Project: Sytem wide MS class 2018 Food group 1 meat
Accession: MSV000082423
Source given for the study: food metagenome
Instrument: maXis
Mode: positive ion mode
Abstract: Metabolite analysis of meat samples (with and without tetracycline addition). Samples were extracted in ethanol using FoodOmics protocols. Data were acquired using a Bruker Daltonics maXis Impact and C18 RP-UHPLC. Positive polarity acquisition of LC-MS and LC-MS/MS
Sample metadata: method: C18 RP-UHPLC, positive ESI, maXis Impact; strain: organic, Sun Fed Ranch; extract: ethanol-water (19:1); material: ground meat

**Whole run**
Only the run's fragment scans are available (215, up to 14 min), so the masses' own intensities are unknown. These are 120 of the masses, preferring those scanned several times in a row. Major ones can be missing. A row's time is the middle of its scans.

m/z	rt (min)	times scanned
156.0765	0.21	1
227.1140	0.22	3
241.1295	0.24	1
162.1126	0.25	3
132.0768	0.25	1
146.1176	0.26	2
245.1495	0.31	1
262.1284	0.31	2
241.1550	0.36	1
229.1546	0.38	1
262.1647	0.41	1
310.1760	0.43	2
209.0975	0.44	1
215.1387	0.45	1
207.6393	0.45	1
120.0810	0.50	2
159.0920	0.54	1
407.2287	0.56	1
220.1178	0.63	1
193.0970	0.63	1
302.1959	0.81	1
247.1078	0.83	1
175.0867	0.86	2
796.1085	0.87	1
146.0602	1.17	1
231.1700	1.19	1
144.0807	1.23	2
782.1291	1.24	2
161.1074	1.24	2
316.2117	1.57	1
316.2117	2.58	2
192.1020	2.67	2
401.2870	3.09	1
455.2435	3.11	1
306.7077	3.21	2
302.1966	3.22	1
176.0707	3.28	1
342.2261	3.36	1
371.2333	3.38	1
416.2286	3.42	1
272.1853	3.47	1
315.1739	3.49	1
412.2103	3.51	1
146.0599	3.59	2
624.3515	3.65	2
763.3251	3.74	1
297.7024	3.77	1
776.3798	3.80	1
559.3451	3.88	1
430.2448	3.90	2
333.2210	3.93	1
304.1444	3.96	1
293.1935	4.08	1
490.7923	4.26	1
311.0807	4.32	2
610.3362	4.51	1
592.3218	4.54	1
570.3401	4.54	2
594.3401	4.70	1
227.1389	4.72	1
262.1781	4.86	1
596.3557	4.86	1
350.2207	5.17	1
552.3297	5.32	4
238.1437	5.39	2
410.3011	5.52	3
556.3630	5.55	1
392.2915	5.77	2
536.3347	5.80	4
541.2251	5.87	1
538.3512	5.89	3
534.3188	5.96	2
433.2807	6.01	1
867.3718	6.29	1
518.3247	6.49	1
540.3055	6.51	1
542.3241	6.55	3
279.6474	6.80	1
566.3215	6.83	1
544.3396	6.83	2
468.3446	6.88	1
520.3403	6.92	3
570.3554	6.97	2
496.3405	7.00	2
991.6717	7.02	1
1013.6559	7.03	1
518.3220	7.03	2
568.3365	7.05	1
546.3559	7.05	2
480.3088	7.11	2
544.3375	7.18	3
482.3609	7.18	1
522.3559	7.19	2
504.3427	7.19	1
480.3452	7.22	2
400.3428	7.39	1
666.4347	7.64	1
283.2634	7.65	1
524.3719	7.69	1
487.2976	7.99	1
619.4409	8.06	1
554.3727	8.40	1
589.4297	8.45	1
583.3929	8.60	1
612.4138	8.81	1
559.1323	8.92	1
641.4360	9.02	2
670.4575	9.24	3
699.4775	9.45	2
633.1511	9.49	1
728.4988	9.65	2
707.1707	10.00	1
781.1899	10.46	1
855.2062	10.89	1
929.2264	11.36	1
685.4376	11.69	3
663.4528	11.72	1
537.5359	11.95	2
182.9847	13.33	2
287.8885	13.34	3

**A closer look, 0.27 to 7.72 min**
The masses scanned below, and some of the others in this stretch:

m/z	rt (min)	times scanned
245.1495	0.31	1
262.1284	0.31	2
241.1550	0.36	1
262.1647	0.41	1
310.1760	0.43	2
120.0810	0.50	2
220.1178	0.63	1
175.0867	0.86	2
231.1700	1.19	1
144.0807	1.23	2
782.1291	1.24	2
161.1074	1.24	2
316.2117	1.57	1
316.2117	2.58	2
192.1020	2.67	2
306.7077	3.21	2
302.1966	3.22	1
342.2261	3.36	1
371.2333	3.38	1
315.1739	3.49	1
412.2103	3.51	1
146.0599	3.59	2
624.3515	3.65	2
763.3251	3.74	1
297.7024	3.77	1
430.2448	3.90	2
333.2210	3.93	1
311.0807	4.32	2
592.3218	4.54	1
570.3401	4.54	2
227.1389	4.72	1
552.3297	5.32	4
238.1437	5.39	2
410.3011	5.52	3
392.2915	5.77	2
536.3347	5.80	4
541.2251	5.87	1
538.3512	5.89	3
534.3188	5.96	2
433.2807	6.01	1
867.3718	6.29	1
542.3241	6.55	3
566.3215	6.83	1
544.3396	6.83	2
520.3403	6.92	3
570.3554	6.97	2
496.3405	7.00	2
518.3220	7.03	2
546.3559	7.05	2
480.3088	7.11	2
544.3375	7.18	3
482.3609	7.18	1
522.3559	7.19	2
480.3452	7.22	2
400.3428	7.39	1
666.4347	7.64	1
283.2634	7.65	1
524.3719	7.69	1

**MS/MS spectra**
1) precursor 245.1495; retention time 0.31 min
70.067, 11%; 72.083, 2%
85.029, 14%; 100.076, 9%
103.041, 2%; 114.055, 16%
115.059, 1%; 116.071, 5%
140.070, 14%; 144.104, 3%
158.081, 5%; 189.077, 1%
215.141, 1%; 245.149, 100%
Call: C11H21N2O4+; most likely C11H21N2O4 as [M]+. No structure assigned. (p = 0.89).
Ranked candidates for C11H21N2O4 [M]+:
C[N+](C)(C)C(CO)C(=O)N1CCCC1C(=O)O (in silico), p=0.18
not listed, p=0.82
Peak formulas, by exact mass:
85.029: C4H5O2+
100.076: C5H10NO+
103.041: C7H5N+•
114.055: C5H8NO2+
116.071: C5H10NO2+
140.070: C7H10NO2+
158.081: C7H12NO3+ (loss of C4H9NO)
215.141: C10H19N2O3+ (loss of CH2O)
245.149: C11H21N2O4+ precursor

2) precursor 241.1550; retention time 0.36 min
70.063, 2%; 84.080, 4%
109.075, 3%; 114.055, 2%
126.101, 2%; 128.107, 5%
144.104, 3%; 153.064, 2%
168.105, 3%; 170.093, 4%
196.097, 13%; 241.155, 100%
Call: Best ion formula, uncertain: C12H21N2O3+. The call may need more than this one scan. (p = 0.84).
Peak formulas, by exact mass:
84.080: C5H10N+
114.055: C5H8NO2+
128.107: C7H14NO+
196.097: C10H14NO3+ (loss of C2H7N)
241.155: C12H21N2O3+ precursor

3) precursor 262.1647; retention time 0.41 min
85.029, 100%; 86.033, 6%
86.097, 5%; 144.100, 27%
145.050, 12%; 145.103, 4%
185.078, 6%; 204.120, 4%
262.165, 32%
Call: Ion formula C12H24NO5+; adduct and structure open. (p = 0.95). Likely class: Fatty Acyls. A better scan would help confirm this.
Peak formulas, by exact mass:
85.029: C4H5O2+
86.097: C5H12N+
145.050: C6H9O4+
262.165: C12H24NO5+ precursor

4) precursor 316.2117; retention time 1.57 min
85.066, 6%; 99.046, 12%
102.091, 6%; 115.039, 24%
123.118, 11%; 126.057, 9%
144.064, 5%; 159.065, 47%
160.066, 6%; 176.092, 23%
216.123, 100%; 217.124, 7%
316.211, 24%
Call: Tentatively COC(=O)CCC(=O)OCCN1C(C)(C)CC(O)CC1(C)C (C16H29NO5, [M+H]+). (p = 0.65).
Ranked candidates for C16H29NO5 [M+H]+:
COC(=O)CCC(=O)OCCN1C(C)(C)CC(O)CC1(C)C, p=0.65
C=C(CC(=O)OC)OOCCN1C(C)(C)CC(O)CC1(C)C, p=0.06
COC(=O)CCC(=O)OCCN1C(C)(C)CCC(O)C1(C)C, p=0.03
not listed, p=0.26
Peak formulas, by exact mass:
102.091: C5H12NO+
115.039: C5H7O3+
123.118: C9H15+
159.065: C7H11O4+
176.092: C7H14NO4+
216.123: C10H18NO4+
316.211: C16H30NO5+ precursor

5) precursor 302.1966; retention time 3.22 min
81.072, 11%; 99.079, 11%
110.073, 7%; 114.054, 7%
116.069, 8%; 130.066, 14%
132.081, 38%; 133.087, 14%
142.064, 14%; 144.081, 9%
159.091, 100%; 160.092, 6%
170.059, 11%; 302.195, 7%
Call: Best ion formula, uncertain: C15H28NO5+. The call may need more than this one scan. Some main peaks are unassigned, so the spectrum may be mixed.

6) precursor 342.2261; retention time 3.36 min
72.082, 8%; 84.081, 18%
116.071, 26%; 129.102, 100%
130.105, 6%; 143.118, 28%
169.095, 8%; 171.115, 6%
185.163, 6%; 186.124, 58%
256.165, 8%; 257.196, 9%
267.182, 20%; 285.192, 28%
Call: By mass alone: 116.071 C5H10NO2+, 84.081 C5H10N+.

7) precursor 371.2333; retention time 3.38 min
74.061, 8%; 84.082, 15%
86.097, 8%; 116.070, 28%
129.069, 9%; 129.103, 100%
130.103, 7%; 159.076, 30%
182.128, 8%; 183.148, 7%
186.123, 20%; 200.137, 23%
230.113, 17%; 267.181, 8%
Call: By mass alone: 129.103 C6H13N2O+, 116.070 C5H10NO2+, 86.097 C5H12N+. Ranked ion formulas (unconfirmed): C22H31N2O3+ 0.17.

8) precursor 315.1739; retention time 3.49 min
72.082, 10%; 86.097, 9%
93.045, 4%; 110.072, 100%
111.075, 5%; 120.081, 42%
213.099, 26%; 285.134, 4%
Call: By mass alone: 120.081 C8H10N+, 110.072 C5H8N3+, 86.097 C5H12N+.

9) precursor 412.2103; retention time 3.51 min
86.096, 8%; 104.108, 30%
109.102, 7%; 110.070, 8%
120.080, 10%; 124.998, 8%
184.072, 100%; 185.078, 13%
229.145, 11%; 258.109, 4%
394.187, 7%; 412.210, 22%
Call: By mass alone: 104.108 C5H14NO+, 86.096 C5H12N+.

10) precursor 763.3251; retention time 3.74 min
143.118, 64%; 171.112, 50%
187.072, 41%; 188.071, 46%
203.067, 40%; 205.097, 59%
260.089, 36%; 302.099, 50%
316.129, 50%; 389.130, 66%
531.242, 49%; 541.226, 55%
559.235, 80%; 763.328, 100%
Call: Best ion formula, uncertain: C33H47N8O13+. (p = 0.68).
Peak formulas, by exact mass:
143.118: C7H15N2O+
188.071: C11H10NO2+
203.067: C7H11N2O5+
302.099: C11H16N3O7+
316.129: C16H18N3O4+
531.242: C21H35N6O10+
541.226: C22H33N6O10+
559.235: C17H35N8O13+
763.328: C33H47N8O13+ precursor

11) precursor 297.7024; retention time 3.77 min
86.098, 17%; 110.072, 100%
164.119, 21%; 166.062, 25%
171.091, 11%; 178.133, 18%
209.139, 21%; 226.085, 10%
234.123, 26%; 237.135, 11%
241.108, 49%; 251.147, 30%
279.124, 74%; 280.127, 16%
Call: No annotation.

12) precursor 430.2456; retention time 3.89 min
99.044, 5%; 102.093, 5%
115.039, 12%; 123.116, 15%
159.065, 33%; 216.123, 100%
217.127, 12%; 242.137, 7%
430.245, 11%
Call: Likely COC(=O)CCC(=O)OCCN1C(C)(C)CC(OC(=O)CCC(=O)OC)CC1(C)C (C21H35NO8, [M+H]+). (p = 0.78). Likely class: Carboxylic acids and derivatives.
Ranked candidates for C21H35NO8 [M+H]+:
COC(=O)CCC(=O)OCCN1C(C)(C)CC(OC(=O)CCC(=O)OC)CC1(C)C, p=0.78
not listed, p=0.22
Peak formulas, by exact mass:
99.044: C5H7O2+
115.039: C5H7O3+
123.116: C9H15+
159.065: C7H11O4+
216.123: C10H18NO4+
430.245: C21H36NO8+ precursor

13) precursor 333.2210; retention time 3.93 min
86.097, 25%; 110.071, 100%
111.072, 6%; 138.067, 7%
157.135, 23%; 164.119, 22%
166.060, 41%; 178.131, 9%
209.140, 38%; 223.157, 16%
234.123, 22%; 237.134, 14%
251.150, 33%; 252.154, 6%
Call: By mass alone: 110.071 C5H8N3+, 86.097 C5H12N+.

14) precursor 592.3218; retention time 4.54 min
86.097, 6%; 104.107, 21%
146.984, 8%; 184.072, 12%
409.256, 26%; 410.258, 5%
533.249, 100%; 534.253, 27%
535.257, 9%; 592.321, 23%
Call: Ion formula C26H52NNaO10P+; adduct and structure open. Another ion of the same compound would help confirm this.

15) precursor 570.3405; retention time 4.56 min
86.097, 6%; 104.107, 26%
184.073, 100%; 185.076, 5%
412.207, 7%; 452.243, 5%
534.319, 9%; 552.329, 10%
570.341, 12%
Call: A weak lead: LPC 18:1;O3, C26H52NO10P, [M+H]+. (p = 0.93).
Peak formulas, by exact mass:
86.097: C5H12N+
104.107: C5H14NO+
184.073: C5H15NO4P+
452.243: C20H39NO8P+
534.319: C26H49NO8P+ (loss of 2 H2O)
570.341: C26H53NO10P+ precursor

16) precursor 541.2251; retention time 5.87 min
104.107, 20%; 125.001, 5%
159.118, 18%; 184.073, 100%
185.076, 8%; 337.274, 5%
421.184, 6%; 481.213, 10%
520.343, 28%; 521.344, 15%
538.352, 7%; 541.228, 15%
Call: By mass alone: 159.118 C12H15+, 104.107 C5H14NO+.

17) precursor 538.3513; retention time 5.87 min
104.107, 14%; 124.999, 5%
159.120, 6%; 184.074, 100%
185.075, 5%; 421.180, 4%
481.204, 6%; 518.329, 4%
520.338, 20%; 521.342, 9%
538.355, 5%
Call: Likely the lipid LPC 18:1;O (C26H52NO8P, [M+H]+). A better scan would help confirm this. (p = 0.83).
Peak formulas, by exact mass:
104.107: C5H14NO+
124.999: C2H6O4P+
184.074: C5H15NO4P+
538.355: C26H53NO8P+ precursor

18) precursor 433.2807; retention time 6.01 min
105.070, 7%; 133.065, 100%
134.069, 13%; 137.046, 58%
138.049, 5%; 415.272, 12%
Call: Precursor loses H2O to 415.272. Ranked ion formulas (unconfirmed): C23H37N4O4+ 0.80. The first would be C23H36N4O4 as [M+H]+. If C23H37N4O4+: assigned ions: 415.272 C23H35N4O3+, 137.046 C5H5N4O+, 133.065 C9H9O+, 105.070 C8H9+.

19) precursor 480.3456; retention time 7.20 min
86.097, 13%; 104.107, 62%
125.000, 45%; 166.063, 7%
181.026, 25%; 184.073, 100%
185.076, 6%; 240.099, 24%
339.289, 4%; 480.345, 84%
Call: C24H51NO6P+; most likely C24H50NO6P as [M+H]+. No structure assigned. (p = 0.99). Likely class: Glycerophospholipids.
Peak formulas, by exact mass:
86.097: C5H12N+
104.107: C5H14NO+
125.000: C2H6O4P+
166.063: C5H13NO3P+
181.026: C5H10O5P+
339.289: C21H39O3+
480.345: C24H51NO6P+ precursor

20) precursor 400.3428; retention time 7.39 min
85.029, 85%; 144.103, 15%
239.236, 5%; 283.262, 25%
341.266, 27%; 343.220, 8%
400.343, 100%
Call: Ion formula C23H46NO4+; adduct and structure open. A better scan would help confirm this. (p = 0.98).
Peak formulas, by exact mass:
85.029: C4H5O2+
144.103: C7H14NO2+
400.343: C23H46NO4+ precursor

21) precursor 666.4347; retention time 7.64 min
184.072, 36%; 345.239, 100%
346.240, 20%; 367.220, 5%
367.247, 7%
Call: Ion formula C33H65NO10P+; adduct and structure open. A better scan would help confirm this.

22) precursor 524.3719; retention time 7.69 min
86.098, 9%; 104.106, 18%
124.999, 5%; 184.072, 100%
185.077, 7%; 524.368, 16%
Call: Ion formula C26H55NO7P+; adduct and structure open. A better scan would help confirm this.

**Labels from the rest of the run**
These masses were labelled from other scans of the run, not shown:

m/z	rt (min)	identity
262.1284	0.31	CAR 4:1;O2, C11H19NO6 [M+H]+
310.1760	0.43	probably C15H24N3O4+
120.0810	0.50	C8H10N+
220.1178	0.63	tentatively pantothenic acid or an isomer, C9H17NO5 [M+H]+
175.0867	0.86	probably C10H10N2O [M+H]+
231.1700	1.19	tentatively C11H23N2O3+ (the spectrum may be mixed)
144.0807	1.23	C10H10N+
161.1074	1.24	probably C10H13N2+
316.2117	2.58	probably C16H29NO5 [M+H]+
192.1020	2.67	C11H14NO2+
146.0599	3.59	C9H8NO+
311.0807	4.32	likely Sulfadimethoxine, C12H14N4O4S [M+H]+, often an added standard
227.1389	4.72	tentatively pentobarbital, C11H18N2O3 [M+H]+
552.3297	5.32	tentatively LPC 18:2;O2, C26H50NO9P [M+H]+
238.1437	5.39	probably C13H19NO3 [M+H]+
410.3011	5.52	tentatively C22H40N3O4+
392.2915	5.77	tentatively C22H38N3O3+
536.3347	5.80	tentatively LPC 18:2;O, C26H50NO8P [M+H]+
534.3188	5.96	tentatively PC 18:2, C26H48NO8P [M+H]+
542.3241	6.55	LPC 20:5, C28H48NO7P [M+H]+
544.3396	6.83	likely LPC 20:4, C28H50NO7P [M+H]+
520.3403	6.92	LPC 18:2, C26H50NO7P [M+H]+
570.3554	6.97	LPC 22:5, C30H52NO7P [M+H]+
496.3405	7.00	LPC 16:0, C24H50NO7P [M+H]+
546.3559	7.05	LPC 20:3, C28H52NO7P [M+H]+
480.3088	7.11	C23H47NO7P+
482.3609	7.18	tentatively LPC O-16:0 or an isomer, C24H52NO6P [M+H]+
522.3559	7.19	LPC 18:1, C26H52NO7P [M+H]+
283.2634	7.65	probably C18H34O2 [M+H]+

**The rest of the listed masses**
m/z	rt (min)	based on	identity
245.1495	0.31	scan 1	probably C11H21N2O4 [M]+
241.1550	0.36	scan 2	tentatively C12H21N2O3+
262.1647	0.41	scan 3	probably C12H24NO5+
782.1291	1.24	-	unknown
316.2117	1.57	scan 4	tentatively COC(=O)CCC(=O)OCCN1C(C)(C)CC(O)CC1(C)C, C16H29NO5 [M+H]+, usually a lab contaminant
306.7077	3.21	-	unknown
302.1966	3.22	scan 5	tentatively C15H28NO5+ (the spectrum may be mixed)
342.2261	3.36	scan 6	unknown
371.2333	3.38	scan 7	unknown
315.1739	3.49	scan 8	unknown
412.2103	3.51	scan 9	unknown
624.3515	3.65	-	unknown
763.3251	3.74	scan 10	tentatively C33H47N8O13+
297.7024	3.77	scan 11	unknown
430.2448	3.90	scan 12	likely COC(=O)CCC(=O)OCCN1C(C)(C)CC(OC(=O)CCC(=O)OC)CC1(C)C, C21H35NO8 [M+H]+, usually a lab contaminant
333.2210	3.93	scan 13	unknown
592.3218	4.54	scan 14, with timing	probably [M+Na]+ of the molecule that gives 570.3401 (tentatively LPC 18:1;O3)
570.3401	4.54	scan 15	tentatively LPC 18:1;O3, C26H52NO10P [M+H]+
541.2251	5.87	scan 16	unknown
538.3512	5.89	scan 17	likely LPC 18:1;O, C26H52NO8P [M+H]+
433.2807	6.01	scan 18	unknown
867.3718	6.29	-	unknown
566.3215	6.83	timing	probably [M+Na]+ of the molecule that gives 544.3396 (likely LPC 20:4)
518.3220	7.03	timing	probably [M+Na]+ of the molecule that gives 496.3405 (LPC 16:0)
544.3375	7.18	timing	probably [M+Na]+ of the molecule that gives 522.3559 (LPC 18:1)
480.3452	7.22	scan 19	probably C24H50NO6P [M+H]+
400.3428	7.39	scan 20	probably C23H46NO4+
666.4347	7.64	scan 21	probably C33H65NO10P+
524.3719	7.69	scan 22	probably C26H55NO7P+

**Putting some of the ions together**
- At 4.54 min, 2 masses probably come from one molecule, tentatively LPC 18:1;O3 (C26H52NO10P): 570.3401 [M+H]+ and 592.3218 [M+Na]+.
- At 6.83 min, 2 masses probably come from one molecule, likely LPC 20:4 (C28H50NO7P): 544.3396 [M+H]+ and 566.3215 [M+Na]+.
- At 7.00 min, 2 masses probably come from one molecule, LPC 16:0 (C24H50NO7P): 496.3405 [M+H]+ and 518.3220 [M+Na]+.
- At 7.19 min, 2 masses probably come from one molecule, LPC 18:1 (C26H52NO7P): 522.3559 [M+H]+ and 544.3375 [M+Na]+.